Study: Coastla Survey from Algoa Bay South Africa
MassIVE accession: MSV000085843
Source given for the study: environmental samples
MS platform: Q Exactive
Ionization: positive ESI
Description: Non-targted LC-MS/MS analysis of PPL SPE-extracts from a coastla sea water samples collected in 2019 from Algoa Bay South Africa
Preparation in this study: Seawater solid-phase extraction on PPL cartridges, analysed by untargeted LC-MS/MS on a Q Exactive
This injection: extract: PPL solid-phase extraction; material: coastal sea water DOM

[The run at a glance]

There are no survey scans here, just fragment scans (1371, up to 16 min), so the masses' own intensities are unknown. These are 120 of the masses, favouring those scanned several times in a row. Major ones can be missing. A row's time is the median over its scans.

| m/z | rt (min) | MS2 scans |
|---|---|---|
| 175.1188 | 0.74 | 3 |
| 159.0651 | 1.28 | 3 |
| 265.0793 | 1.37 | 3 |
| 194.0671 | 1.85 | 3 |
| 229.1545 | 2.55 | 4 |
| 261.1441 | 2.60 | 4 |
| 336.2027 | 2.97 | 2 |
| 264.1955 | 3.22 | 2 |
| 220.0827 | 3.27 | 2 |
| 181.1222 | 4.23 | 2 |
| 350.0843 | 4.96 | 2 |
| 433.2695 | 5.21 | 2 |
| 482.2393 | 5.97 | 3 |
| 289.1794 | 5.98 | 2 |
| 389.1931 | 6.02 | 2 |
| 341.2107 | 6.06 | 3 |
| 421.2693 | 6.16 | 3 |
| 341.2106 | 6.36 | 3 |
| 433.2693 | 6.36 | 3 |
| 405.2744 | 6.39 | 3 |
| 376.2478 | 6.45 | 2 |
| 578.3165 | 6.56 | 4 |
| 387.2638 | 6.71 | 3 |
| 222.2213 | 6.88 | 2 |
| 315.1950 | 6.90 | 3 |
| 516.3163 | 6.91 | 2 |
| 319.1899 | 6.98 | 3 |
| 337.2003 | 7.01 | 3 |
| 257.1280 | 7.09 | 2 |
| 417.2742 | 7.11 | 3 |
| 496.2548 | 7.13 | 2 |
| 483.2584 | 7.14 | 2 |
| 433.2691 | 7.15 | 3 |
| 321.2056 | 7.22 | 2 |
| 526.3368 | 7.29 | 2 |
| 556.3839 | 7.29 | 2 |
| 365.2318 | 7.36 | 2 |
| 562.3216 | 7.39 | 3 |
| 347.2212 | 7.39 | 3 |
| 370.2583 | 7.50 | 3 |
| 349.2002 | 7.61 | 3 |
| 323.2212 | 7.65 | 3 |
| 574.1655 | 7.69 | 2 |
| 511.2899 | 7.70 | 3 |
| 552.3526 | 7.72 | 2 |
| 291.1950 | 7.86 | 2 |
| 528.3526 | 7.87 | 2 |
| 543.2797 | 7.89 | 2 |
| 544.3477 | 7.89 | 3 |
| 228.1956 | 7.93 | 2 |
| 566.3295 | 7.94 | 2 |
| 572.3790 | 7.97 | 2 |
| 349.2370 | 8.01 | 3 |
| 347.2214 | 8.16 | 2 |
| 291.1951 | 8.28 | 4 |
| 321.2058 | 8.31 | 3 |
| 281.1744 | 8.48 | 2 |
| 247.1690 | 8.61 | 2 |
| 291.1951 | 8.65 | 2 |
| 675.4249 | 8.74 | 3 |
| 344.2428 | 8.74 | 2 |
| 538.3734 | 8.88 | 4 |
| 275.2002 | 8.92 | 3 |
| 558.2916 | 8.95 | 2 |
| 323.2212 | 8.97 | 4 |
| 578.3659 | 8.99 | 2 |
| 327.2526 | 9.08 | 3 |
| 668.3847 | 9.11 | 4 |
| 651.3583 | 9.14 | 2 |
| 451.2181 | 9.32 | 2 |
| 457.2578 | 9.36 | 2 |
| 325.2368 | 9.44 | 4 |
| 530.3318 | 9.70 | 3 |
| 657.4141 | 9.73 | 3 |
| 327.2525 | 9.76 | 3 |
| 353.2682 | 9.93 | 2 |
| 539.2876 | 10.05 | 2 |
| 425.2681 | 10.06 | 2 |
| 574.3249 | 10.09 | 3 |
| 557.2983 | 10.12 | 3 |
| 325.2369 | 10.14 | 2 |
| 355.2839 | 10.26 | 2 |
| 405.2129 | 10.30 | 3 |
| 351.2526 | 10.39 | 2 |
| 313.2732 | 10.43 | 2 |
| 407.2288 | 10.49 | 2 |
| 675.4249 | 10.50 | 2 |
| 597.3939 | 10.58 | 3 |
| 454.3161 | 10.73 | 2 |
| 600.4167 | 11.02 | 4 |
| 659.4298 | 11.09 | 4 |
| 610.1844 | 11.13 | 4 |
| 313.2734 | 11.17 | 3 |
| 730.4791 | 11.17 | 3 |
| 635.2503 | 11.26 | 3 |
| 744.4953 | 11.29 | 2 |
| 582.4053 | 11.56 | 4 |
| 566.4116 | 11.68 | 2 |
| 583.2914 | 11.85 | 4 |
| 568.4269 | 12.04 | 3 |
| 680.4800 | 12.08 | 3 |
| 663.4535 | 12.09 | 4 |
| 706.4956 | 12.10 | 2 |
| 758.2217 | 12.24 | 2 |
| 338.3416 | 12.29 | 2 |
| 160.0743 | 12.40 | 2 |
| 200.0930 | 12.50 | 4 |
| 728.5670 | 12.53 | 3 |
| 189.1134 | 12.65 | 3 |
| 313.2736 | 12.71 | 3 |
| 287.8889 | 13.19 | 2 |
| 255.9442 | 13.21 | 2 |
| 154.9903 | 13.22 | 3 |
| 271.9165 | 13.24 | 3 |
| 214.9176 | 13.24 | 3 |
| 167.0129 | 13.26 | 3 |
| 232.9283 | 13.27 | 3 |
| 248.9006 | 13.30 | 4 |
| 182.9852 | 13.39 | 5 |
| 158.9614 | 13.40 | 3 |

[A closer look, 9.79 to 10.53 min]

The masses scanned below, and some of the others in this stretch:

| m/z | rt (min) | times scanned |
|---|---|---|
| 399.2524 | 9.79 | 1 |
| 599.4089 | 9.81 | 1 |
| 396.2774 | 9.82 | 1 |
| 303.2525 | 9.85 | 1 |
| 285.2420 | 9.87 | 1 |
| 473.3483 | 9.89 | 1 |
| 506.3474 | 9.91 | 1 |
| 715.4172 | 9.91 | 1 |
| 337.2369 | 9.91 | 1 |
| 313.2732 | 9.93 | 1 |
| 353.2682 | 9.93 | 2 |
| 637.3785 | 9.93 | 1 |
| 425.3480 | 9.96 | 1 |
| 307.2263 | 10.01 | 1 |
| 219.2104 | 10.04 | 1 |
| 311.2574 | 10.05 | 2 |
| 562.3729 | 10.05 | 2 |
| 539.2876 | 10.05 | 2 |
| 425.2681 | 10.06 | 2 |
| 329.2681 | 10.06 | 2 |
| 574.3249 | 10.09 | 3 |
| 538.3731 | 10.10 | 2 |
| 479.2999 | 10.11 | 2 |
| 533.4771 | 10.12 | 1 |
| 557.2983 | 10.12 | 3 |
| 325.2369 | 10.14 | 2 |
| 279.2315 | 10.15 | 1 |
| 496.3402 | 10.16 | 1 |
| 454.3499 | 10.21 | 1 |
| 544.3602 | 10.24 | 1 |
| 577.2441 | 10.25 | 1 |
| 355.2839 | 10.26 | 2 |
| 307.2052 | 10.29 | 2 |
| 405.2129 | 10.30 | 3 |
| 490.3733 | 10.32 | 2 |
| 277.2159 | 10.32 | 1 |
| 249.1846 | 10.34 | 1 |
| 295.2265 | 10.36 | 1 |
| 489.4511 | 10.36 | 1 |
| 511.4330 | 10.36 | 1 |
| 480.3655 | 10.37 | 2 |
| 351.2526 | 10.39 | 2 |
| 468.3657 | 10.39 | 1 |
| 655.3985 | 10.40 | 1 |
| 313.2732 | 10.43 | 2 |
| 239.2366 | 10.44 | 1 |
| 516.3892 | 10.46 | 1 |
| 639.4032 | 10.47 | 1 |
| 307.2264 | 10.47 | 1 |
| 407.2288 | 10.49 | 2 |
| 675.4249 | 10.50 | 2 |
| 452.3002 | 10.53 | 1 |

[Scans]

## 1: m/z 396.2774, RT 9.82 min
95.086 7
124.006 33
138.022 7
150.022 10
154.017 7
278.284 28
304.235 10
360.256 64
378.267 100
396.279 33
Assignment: C19H42NO5S+; most likely C19H41NO5S as [M+H]+. No structure assigned. Confidence 0.95. Likely class: Organic sulfonic acids and derivatives.
Peak formulas, by exact mass: 95.086 = C7H11+; 124.006 = C2H6NO3S+; 138.022 = C3H8NO3S+; 150.022 = C4H8NO3S+; 154.017 = C3H8NO4S+; 360.256 = C19H38NO3S+ (loss of 2 H2O); 378.267 = C19H40NO4S+ (loss of H2O); 396.279 = C19H42NO5S+ precursor
Structure candidates for C19H41NO5S [M+H]+, most likely first: CCCCCCCCCCCCCCC(O)CC(O)C(N)CS(=O)(=O)O (in silico): 15%; CCCCCCCCCCCCCCCC(O)C(O)C(N)CS(=O)(=O)O (in silico): 5%; none of these: 80%

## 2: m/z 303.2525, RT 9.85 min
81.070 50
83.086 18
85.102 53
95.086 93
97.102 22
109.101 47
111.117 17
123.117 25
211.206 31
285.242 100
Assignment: [M+H]+ of C17H34O4. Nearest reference: MG 14:0; the fit is partial. Class: monoacylglycerol.
Peak formulas, by exact mass: 81.070 = C6H9+; 83.086 = C6H11+; 85.102 = C6H13+; 95.086 = C7H11+; 97.102 = C7H13+; 109.101 = C8H13+; 111.117 = C8H15+; 123.117 = C9H15+; 211.206 = C14H27O+ (loss of C3H8O3); 285.242 = C17H33O3+ (loss of H2O)

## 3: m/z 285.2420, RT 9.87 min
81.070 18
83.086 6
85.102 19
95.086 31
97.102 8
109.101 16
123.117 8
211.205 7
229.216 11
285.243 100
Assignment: Elutes with scan 2, and the two masses fit one molecule, C17H34O4, as [M+H]+ there and [M+H-H2O]+ here. So this ion is probably C17H33O3+.
Peak formulas, by exact mass: 81.070 = C6H9+; 83.086 = C6H11+; 85.102 = C6H13+; 95.086 = C7H11+; 97.102 = C7H13+; 109.101 = C8H13+; 123.117 = C9H15+; 211.205 = C14H27O+ (loss of C3H6O2); 229.216 = C14H29O2+ (loss of C3H4O); 285.243 = C17H33O3+ precursor

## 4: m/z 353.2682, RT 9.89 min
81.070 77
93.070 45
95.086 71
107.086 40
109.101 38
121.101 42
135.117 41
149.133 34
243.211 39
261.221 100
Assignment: Ion formula C21H37O4+; adduct and structure open. Confidence 1.00. Likely class: Fatty Acyls.
Peak formulas, by exact mass: 81.070 = C6H9+; 93.070 = C7H9+; 95.086 = C7H11+; 107.086 = C8H11+; 109.101 = C8H13+; 135.117 = C10H15+; 149.133 = C11H17+; 243.211 = C18H27+; 261.221 = C18H29O+ (loss of C3H8O3)

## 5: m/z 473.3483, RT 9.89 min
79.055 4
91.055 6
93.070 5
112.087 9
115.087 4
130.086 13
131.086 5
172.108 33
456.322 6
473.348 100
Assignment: C27H45N4O3+; most likely C27H44N4O3 as [M+H]+. No structure assigned. Confidence 0.83. Likely class: Carboxylic acids and derivatives.
Peak formulas, by exact mass: 79.055 = C6H7+; 91.055 = C7H7+; 93.070 = C7H9+; 112.087 = C5H10N3+; 115.087 = C5H11N2O+; 130.086 = C6H12NO2+; 131.086 = C10H11+; 172.108 = C7H14N3O2+; 456.322 = C27H42N3O3+ (loss of NH3); 473.348 = C27H45N4O3+ precursor

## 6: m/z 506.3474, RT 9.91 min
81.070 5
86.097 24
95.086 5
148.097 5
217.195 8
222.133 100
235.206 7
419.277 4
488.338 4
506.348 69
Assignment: Tentative composition C29H48NO6+. Confidence 0.90.
Peak formulas, by exact mass: 81.070 = C6H9+; 86.097 = C5H12N+; 95.086 = C7H11+; 148.097 = C6H14NO3+; 217.195 = C16H25+; 222.133 = C9H20NO5+; 235.206 = C16H27O+; 488.338 = C29H46NO5+ (loss of H2O); 506.348 = C29H48NO6+ precursor

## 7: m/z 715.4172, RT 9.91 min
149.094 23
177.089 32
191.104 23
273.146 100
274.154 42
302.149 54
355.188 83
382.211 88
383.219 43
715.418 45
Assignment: Tentative formulas, best first: C42H60NaO8+ 0.19. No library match.

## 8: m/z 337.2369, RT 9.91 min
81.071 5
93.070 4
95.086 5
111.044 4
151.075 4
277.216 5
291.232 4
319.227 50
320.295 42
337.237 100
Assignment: Ion formula C20H33O4+; adduct and structure open. Confidence 0.99.
Peak formulas, by exact mass: 81.071 = C6H9+; 93.070 = C7H9+; 95.086 = C7H11+; 111.044 = C6H7O2+; 151.075 = C9H11O2+; 277.216 = C18H29O2+ (loss of C2H4O2); 291.232 = C19H31O2+ (loss of CH2O2); 319.227 = C20H31O3+ (loss of H2O); 337.237 = C20H33O4+ precursor
Structure candidates for C20H32O4 [M+H]+, most likely first: Bicyclo Prostaglandin E1, CCCCC1C(=O)CCC2C(CCCCCCC(=O)O)C(=O)CC12: 6%; 18-(3-hydroxyoxiren-2-yl)octadeca-15,17-dienoic acid, O=C(O)CCCCCCCCCCCCCC=CC=CC1=C(O)O1: 3%; none of these: 91%

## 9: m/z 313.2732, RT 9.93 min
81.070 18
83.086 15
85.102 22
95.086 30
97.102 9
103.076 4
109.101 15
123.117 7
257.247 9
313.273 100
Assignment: Ion formula C19H37O3+; adduct and structure open. Confidence 1.00. Likely class: Glycerolipids.
Peak formulas, by exact mass: 81.070 = C6H9+; 83.086 = C6H11+; 85.102 = C6H13+; 95.086 = C7H11+; 97.102 = C7H13+; 103.076 = C5H11O2+; 109.101 = C8H13+; 123.117 = C9H15+; 257.247 = C16H33O2+ (loss of C3H4O); 313.273 = C19H37O3+ precursor

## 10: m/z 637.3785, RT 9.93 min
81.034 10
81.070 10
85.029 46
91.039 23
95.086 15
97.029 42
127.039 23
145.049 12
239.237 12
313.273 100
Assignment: Tentative composition C31H57O13+.
Peak formulas, by exact mass: 81.034 = C5H5O+; 81.070 = C6H9+; 85.029 = C4H5O2+; 91.039 = C3H7O3+; 95.086 = C7H11+; 97.029 = C5H5O2+; 127.039 = C6H7O3+; 145.049 = C6H9O4+; 239.237 = C16H31O+; 313.273 = C19H37O3+

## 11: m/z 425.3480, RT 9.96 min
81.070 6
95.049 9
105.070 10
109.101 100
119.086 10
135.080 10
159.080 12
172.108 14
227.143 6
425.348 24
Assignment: Formula C23H44N4O3 ([M+H]+), rings plus double bonds: 4. No structure assigned.
Peak formulas, by exact mass: 81.070 = C6H9+; 95.049 = C6H7O+; 105.070 = C8H9+; 109.101 = C8H13+; 119.086 = C9H11+; 135.080 = C9H11O+; 159.080 = C11H11O+; 172.108 = C7H14N3O2+; 227.143 = C16H19O+; 425.348 = C23H45N4O3+ precursor

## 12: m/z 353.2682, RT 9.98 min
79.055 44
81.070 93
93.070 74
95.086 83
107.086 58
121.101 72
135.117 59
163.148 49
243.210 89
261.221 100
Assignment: Ion formula C21H37O4+; adduct and structure open. Confidence 1.00. Likely class: Fatty Acyls.
Peak formulas, by exact mass: 79.055 = C6H7+; 81.070 = C6H9+; 93.070 = C7H9+; 95.086 = C7H11+; 107.086 = C8H11+; 135.117 = C10H15+; 163.148 = C12H19+; 243.210 = C18H27+; 261.221 = C18H29O+ (loss of C3H8O3)

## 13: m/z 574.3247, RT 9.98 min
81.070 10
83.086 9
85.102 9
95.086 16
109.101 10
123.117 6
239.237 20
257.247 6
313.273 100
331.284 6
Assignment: A weak lead: SQMG 16:0, C25H48O11S, [M+NH4]+. Confidence 0.59.
Peak formulas, by exact mass: 81.070 = C6H9+; 83.086 = C6H11+; 85.102 = C6H13+; 95.086 = C7H11+; 109.101 = C8H13+; 123.117 = C9H15+; 239.237 = C16H31O+; 257.247 = C16H33O2+; 313.273 = C19H37O3+; 331.284 = C19H39O4+

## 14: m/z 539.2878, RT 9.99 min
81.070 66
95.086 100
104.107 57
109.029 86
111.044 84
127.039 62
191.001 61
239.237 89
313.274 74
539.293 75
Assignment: Comes out with scan 13, and together they fit one molecule, C25H48O11S, as [M+NH4]+ there and [M+H-H2O]+ here. Without that clue: By mass alone: 127.039 C6H7O3+, 111.044 C6H7O2+, 109.029 C6H5O2+, 104.107 C5H14NO+, 95.086 C7H11+, 81.070 C6H9+. Commonly read as 104.107 (choline), though other structures fit. No confident formula. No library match.

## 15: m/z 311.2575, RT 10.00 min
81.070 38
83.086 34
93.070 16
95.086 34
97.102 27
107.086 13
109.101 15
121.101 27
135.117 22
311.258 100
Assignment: Ion formula C19H35O3+; adduct and structure open. Confidence 1.00. Likely class: Glycerolipids.
Peak formulas, by exact mass: 81.070 = C6H9+; 83.086 = C6H11+; 93.070 = C7H9+; 95.086 = C7H11+; 97.102 = C7H13+; 107.086 = C8H11+; 109.101 = C8H13+; 135.117 = C10H15+; 311.258 = C19H35O3+ precursor

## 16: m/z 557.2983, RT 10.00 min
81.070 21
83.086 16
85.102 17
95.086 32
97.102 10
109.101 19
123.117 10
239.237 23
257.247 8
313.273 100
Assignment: Comes out with scan 13, and the two masses fit one molecule, C25H48O11S, as [M+NH4]+ there and [M+H]+ here. The ion is then C25H49O11S+.
Peak formulas, by exact mass: 81.070 = C6H9+; 83.086 = C6H11+; 85.102 = C6H13+; 95.086 = C7H11+; 97.102 = C7H13+; 109.101 = C8H13+; 123.117 = C9H15+; 239.237 = C16H31O+; 257.247 = C16H33O2+; 313.273 = C19H37O3+

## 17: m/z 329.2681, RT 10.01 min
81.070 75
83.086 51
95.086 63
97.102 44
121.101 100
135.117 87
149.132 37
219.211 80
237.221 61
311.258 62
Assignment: Ion formula C19H37O4+; adduct and structure open. Confidence 1.00. Likely class: Glycerolipids.
Peak formulas, by exact mass: 81.070 = C6H9+; 83.086 = C6H11+; 95.086 = C7H11+; 97.102 = C7H13+; 135.117 = C10H15+; 149.132 = C11H17+; 219.211 = C16H27+; 237.221 = C16H29O+ (loss of C3H8O3); 311.258 = C19H35O3+ (loss of H2O)

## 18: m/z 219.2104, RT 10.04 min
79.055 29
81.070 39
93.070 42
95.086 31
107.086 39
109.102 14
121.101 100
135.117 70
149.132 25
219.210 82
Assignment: Ion formula C16H27+; adduct and structure open. May be an in-source fragment. Confidence 1.00.
Peak formulas, by exact mass: 79.055 = C6H7+; 81.070 = C6H9+; 93.070 = C7H9+; 95.086 = C7H11+; 107.086 = C8H11+; 109.102 = C8H13+; 135.117 = C10H15+ (loss of C6H12); 149.132 = C11H17+ (loss of C5H10); 219.210 = C16H27+ precursor

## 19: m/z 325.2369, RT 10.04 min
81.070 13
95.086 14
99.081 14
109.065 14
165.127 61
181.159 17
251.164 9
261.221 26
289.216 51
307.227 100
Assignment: C19H33O4+; most likely C19H32O4 as [M+H]+. No structure assigned. Confidence 0.94.
Peak formulas, by exact mass: 81.070 = C6H9+; 95.086 = C7H11+; 99.081 = C6H11O+; 109.065 = C7H9O+; 165.127 = C11H17O+; 181.159 = C12H21O+; 251.164 = C15H23O3+ (loss of C4H10O); 261.221 = C18H29O+ (loss of CH2O2 + H2O); 289.216 = C19H29O2+ (loss of 2 H2O); 307.227 = C19H31O3+ (loss of H2O)

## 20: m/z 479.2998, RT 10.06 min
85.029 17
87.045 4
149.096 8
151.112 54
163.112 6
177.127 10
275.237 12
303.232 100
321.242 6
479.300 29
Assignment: Ion formula C27H43O7+; adduct and structure open. Confidence 0.94.
Peak formulas, by exact mass: 85.029 = C4H5O2+; 87.045 = C4H7O2+; 149.096 = C10H13O+; 151.112 = C10H15O+; 163.112 = C11H15O+; 177.127 = C12H17O+; 275.237 = C19H31O+; 303.232 = C20H31O2+; 321.242 = C20H33O3+; 479.300 = C27H43O7+ precursor

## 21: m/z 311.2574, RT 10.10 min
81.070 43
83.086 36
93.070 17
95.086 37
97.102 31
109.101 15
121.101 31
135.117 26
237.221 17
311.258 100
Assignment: Ion formula C19H35O3+; adduct and structure open. Confidence 1.00. Likely class: Glycerolipids.
Peak formulas, by exact mass: 81.070 = C6H9+; 83.086 = C6H11+; 93.070 = C7H9+; 95.086 = C7H11+; 97.102 = C7H13+; 109.101 = C8H13+; 135.117 = C10H15+; 237.221 = C16H29O+ (loss of C3H6O2); 311.258 = C19H35O3+ precursor

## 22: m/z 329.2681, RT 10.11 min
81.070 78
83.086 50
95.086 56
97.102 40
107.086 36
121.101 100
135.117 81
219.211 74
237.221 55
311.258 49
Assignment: Ion formula C19H37O4+; adduct and structure open. Confidence 1.00. Likely class: Glycerolipids.
Peak formulas, by exact mass: 81.070 = C6H9+; 83.086 = C6H11+; 95.086 = C7H11+; 97.102 = C7H13+; 107.086 = C8H11+; 135.117 = C10H15+; 219.211 = C16H27+; 237.221 = C16H29O+ (loss of C3H8O3); 311.258 = C19H35O3+ (loss of H2O)

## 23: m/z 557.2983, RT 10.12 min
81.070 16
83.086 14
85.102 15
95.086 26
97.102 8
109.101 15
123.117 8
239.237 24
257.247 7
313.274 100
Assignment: Elutes with scan 13, and together they fit one molecule, C25H48O11S, as [M+NH4]+ there and [M+H]+ here. That would make the ion C25H49O11S+.
Peak formulas, by exact mass: 81.070 = C6H9+; 83.086 = C6H11+; 85.102 = C6H13+; 95.086 = C7H11+; 97.102 = C7H13+; 109.101 = C8H13+; 123.117 = C9H15+; 239.237 = C16H31O+; 257.247 = C16H33O2+; 313.274 = C19H37O3+

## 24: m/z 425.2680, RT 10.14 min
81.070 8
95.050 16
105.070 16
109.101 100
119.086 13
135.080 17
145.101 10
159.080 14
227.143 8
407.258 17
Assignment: Ion formula C27H37O4+; adduct and structure open. Confidence 1.00. Likely class: Prenol lipids.
Peak formulas, by exact mass: 81.070 = C6H9+; 95.050 = C6H7O+; 105.070 = C8H9+; 109.101 = C8H13+; 119.086 = C9H11+; 135.080 = C9H11O+; 145.101 = C11H13+; 159.080 = C11H11O+; 227.143 = C16H19O+; 407.258 = C27H35O3+ (loss of H2O)

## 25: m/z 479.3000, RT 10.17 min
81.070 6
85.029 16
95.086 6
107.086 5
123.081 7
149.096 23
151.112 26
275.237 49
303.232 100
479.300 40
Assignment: Ion formula C27H43O7+; adduct and structure open. Confidence 0.94.
Peak formulas, by exact mass: 81.070 = C6H9+; 85.029 = C4H5O2+; 95.086 = C7H11+; 107.086 = C8H11+; 123.081 = C8H11O+; 149.096 = C10H13O+; 151.112 = C10H15O+; 275.237 = C19H31O+; 303.232 = C20H31O2+; 479.300 = C27H43O7+ precursor

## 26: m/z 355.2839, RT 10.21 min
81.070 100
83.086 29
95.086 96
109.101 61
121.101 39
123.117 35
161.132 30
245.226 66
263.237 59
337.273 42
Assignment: C21H39O4+; most likely C21H38O4 as [M+H]+. No structure assigned. Confidence 0.95.
Peak formulas, by exact mass: 81.070 = C6H9+; 83.086 = C6H11+; 95.086 = C7H11+; 109.101 = C8H13+; 123.117 = C9H15+; 161.132 = C12H17+; 245.226 = C18H29+; 263.237 = C18H31O+ (loss of C3H8O3); 337.273 = C21H37O3+ (loss of H2O)

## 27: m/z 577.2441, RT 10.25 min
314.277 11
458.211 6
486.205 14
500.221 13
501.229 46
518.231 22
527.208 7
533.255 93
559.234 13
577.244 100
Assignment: Tentative composition C34H33N4O5+. Confidence 0.53. Likely class: Tetrapyrroles and derivatives.
Peak formulas, by exact mass: 486.205 = C31H26N4O2+•; 500.221 = C32H28N4O2+•; 501.229 = C32H29N4O2+ (loss of C2H4O3); 518.231 = C32H30N4O3+•; 527.208 = C33H27N4O3+; 533.255 = C33H33N4O3+ (loss of CO2); 559.234 = C34H31N4O4+ (loss of H2O); 577.244 = C34H33N4O5+ precursor

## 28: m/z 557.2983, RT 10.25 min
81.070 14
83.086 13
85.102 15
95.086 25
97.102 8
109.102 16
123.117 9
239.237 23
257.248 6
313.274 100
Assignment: This mass peaks at the same time as that of scan 13, and the two masses fit one molecule, C25H48O11S, as [M+NH4]+ there and [M+H]+ here. The ion is then C25H49O11S+.
Peak formulas, by exact mass: 81.070 = C6H9+; 83.086 = C6H11+; 85.102 = C6H13+; 95.086 = C7H11+; 97.102 = C7H13+; 109.102 = C8H13+; 123.117 = C9H15+; 239.237 = C16H31O+; 257.248 = C16H33O2+; 313.274 = C19H37O3+

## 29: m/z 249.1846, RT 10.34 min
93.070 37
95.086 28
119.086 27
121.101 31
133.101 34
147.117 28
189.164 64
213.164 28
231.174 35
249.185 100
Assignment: Ion formula C16H25O2+; adduct and structure open. May be an in-source fragment. Confidence 1.00.
Peak formulas, by exact mass: 93.070 = C7H9+; 95.086 = C7H11+; 119.086 = C9H11+; 147.117 = C11H15+; 189.164 = C14H21+ (loss of C2H4O2); 213.164 = C16H21+ (loss of 2 H2O); 231.174 = C16H23O+ (loss of H2O); 249.185 = C16H25O2+ precursor

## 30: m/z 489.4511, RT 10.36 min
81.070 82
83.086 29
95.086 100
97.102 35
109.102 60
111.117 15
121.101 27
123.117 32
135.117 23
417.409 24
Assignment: C29H61O5+; most likely C29H60O5 as [M+H]+. No structure assigned. Confidence 0.98. Likely class: Fatty Acyls.
Peak formulas, by exact mass: 81.070 = C6H9+; 83.086 = C6H11+; 95.086 = C7H11+; 97.102 = C7H13+; 109.102 = C8H13+; 111.117 = C8H15+; 123.117 = C9H15+; 135.117 = C10H15+; 417.409 = C29H53O+

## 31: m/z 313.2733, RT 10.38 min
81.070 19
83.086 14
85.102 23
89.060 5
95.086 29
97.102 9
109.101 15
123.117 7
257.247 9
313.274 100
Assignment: Ion formula C19H37O3+; adduct and structure open. Confidence 1.00. Likely class: Glycerolipids.
Peak formulas, by exact mass: 81.070 = C6H9+; 83.086 = C6H11+; 85.102 = C6H13+; 95.086 = C7H11+; 97.102 = C7H13+; 109.101 = C8H13+; 123.117 = C9H15+; 257.247 = C16H33O2+ (loss of C3H4O); 313.274 = C19H37O3+ precursor

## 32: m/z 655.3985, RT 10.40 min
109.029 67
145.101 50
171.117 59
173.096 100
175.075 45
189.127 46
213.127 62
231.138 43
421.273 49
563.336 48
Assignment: Tentative composition C42H55O6+. Confidence 0.50.
Peak formulas, by exact mass: 109.029 = C6H5O2+; 145.101 = C11H13+; 171.117 = C13H15+; 173.096 = C12H13O+; 175.075 = C11H11O2+; 189.127 = C13H17O+; 213.127 = C15H17O+; 231.138 = C15H19O2+; 421.273 = C28H37O3+; 563.336 = C35H47O6+ (loss of C7H8)

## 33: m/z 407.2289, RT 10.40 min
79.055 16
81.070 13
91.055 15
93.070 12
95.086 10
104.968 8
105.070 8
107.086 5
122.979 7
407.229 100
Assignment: By mass alone: 107.086 C8H11+, 105.070 C8H9+, 95.086 C7H11+, 93.070 C7H9+, 91.055 C7H7+, 81.070 C6H9+, 79.055 C6H7+. Commonly read as 91.055 (benzyl or tropylium), though other structures fit. No confident formula. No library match.

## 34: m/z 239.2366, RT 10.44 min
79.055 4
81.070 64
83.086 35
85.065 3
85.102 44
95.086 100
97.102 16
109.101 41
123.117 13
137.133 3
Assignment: Ion formula C16H31O+; adduct and structure open. Confidence 1.00. Likely class: Fatty Acyls.
Peak formulas, by exact mass: 81.070 = C6H9+; 83.086 = C6H11+; 85.102 = C6H13+; 95.086 = C7H11+; 97.102 = C7H13+; 109.101 = C8H13+; 123.117 = C9H15+

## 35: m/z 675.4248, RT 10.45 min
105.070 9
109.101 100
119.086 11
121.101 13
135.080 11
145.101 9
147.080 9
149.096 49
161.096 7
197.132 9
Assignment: [M+H]+ of C42H58O7; a weak lead is CC(=O)OC1CC(C)(C)C(=C=CC(=CC=CC(C)=CC=CC=C(C)C=CC=C(C)C(=O)CC23OC2(C)CC(O)CC3(C)C)CO)C(C)(O)C1 or something close to it. Confidence 0.52. Likely class: Prenol lipids.
Peak formulas, by exact mass: 105.070 = C8H9+; 109.101 = C8H13+; 119.086 = C9H11+; 135.080 = C9H11O+; 145.101 = C11H13+; 147.080 = C10H11O+; 149.096 = C10H13O+; 161.096 = C11H13O+; 197.132 = C15H17+
Structure candidates for C42H58O7 [M+H]+, most likely first: CC(=O)OC1CC(C)(C)C(=C=CC(=CC=CC(C)=CC=CC=C(C)C=CC=C(C)C(=O)CC23OC2(C)CC(O)CC3(C)C)CO)C(C)(O)C1: 26%; CC(=O)OC1CC(C)(C)C(=C2OC2C(C)=CC=CC(C)=CC=CC=C(C)C=CC=C(C)C(=O)CC23OC2(C)CC(O)CC3(C)C)C(C)(O)C1: 4%; none of these: 70%

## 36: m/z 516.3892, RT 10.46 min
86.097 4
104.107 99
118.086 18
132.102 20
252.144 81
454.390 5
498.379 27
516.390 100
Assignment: Likely LDGCC 18:1, CCCCCCCCC=CCCCCCCCC(=O)OCC(O)COC(OCC[N+](C)(C)C)C(=O)[O-] or a close isomer (C28H53NO7, [M+H]+). Confidence 0.78.
Peak formulas, by exact mass: 104.107 = C5H14NO+; 118.086 = C5H12NO2+; 132.102 = C6H14NO2+; 252.144 = C10H22NO6+; 454.390 = C27H52NO4+ (loss of CH2O3); 498.379 = C28H52NO6+ (loss of H2O); 516.390 = C28H54NO7+ precursor
Structure candidates for C28H53NO7 [M+H]+, most likely first: LDGCC 18:1, CCCCCCCCC=CCCCCCCCC(=O)OCC(O)COC(OCC[N+](C)(C)C)C(=O)[O-]: 41%; none of these: 59%

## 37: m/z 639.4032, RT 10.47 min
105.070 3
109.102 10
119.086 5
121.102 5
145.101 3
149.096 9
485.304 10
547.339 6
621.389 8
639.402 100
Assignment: Ion formula C42H55O5+; adduct and structure open. Another ion of the same compound would help confirm this. Confidence 0.91.
Peak formulas, by exact mass: 105.070 = C8H9+; 109.102 = C8H13+; 119.086 = C9H11+; 145.101 = C11H13+; 149.096 = C10H13O+; 485.304 = C33H41O3+; 639.402 = C42H55O5+ precursor

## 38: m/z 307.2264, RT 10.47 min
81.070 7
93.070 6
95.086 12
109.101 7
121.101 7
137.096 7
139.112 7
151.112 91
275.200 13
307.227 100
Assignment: Ion formula C19H31O3+; adduct and structure open. Confidence 1.00.
Peak formulas, by exact mass: 81.070 = C6H9+; 93.070 = C7H9+; 95.086 = C7H11+; 109.101 = C8H13+; 137.096 = C9H13O+; 139.112 = C9H15O+; 151.112 = C10H15O+; 275.200 = C18H27O2+ (loss of CH4O); 307.227 = C19H31O3+ precursor

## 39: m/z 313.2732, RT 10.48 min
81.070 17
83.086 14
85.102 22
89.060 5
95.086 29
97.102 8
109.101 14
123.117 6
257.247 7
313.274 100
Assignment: Ion formula C19H37O3+; adduct and structure open. Confidence 1.00. Likely class: Glycerolipids.
Peak formulas, by exact mass: 81.070 = C6H9+; 83.086 = C6H11+; 85.102 = C6H13+; 95.086 = C7H11+; 97.102 = C7H13+; 109.101 = C8H13+; 123.117 = C9H15+; 257.247 = C16H33O2+ (loss of C3H4O); 313.274 = C19H37O3+ precursor

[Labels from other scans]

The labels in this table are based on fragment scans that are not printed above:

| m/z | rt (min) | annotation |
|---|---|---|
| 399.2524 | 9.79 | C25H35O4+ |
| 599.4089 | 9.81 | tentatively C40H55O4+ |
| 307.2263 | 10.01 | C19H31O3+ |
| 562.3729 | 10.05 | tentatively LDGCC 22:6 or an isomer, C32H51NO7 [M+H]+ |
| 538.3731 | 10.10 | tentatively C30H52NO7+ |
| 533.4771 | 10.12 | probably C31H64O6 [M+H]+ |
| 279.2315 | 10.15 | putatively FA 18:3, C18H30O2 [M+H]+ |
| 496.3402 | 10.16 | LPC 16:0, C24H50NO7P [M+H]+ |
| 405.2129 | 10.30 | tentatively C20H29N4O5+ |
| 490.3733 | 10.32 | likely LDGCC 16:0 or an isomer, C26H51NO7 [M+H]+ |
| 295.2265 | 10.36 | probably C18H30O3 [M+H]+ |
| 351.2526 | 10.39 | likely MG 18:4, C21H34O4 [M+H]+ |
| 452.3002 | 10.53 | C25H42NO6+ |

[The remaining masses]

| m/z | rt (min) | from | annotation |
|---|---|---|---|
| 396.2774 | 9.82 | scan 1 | probably C19H41NO5S [M+H]+ |
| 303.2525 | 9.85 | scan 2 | tentatively MG 14:0 or an isomer, C17H34O4 [M+H]+ |
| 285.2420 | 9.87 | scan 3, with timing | probably [M+H-H2O]+ of the molecule that gives 303.2525 (tentatively MG 14:0 or an isomer) |
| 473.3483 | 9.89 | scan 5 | probably C27H44N4O3 [M+H]+ |
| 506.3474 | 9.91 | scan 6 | tentatively C29H48NO6+ |
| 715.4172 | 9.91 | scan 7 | unlabelled |
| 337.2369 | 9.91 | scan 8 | C20H33O4+ |
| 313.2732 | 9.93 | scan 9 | C19H37O3+ |
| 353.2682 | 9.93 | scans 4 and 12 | C21H37O4+ |
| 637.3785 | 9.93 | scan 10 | tentatively C31H57O13+ |
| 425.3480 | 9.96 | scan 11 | probably C23H44N4O3 [M+H]+ |
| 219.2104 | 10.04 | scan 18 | C16H27+ |
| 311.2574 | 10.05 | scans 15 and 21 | C19H35O3+ |
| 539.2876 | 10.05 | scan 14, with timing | probably [M+H-H2O]+ of the molecule that gives 574.3249 (tentatively SQMG 16:0) |
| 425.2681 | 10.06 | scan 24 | C27H37O4+ |
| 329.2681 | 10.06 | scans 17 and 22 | C19H37O4+ |
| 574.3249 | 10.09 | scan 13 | tentatively SQMG 16:0, C25H48O11S [M+NH4]+ |
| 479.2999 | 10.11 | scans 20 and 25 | C27H43O7+ |
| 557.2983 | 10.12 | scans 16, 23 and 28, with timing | probably [M+H]+ of the molecule that gives 574.3249 (tentatively SQMG 16:0) |
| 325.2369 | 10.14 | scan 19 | probably C19H32O4 [M+H]+ |
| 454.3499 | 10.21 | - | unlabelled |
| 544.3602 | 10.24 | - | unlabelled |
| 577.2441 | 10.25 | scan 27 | tentatively C34H33N4O5+ |
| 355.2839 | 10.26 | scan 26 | probably C21H38O4 [M+H]+ |
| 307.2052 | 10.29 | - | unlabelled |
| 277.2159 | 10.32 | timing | probably [M+H-H2O]+ of the molecule that gives 295.2265 (C18H30O3) |
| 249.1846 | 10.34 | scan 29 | C16H25O2+ |
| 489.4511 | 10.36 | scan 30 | probably C29H60O5 [M+H]+ |
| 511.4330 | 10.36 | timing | probably [M+Na]+ of the molecule that gives 489.4511 (C29H60O5) |
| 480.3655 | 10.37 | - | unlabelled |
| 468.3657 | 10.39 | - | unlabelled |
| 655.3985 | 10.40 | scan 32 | tentatively C42H55O6+ |
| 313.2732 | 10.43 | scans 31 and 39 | C19H37O3+ |
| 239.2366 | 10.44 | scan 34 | C16H31O+ |
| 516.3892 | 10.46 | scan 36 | likely LDGCC 18:1 or an isomer, C28H53NO7 [M+H]+ |
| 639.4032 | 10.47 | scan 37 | probably C42H55O5+ |
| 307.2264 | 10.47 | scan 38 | C19H31O3+ |
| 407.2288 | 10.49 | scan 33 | unlabelled |
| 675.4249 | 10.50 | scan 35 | tentatively CC(=O)OC1CC(C)(C)C(=C=CC(=CC=CC(C)=CC=CC=C(C)C=CC=C(C)C(=O)CC23OC2(C)CC(O)CC3(C)C)CO)C(C)(O)C1 or an isomer, C42H58O7 [M+H]+ |

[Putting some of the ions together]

- At 9.85 min, 2 masses probably come from one molecule, tentatively MG 14:0 or an isomer (C17H34O4): 303.2525 [M+H]+ and 285.2420 [M+H-H2O]+.
- At 10.09 min, 3 masses probably come from one molecule, tentatively SQMG 16:0 (C25H48O11S): 574.3249 [M+NH4]+, 557.2983 [M+H]+ and 539.2876 [M+H-H2O]+.
- At 10.36 min, 2 masses probably come from one molecule, C18H30O3: 295.2265 [M+H]+ and 277.2159 [M+H-H2O]+.
- At 10.36 min, 2 masses probably come from one molecule, C29H60O5: 489.4511 [M+H]+ and 511.4330 [M+Na]+.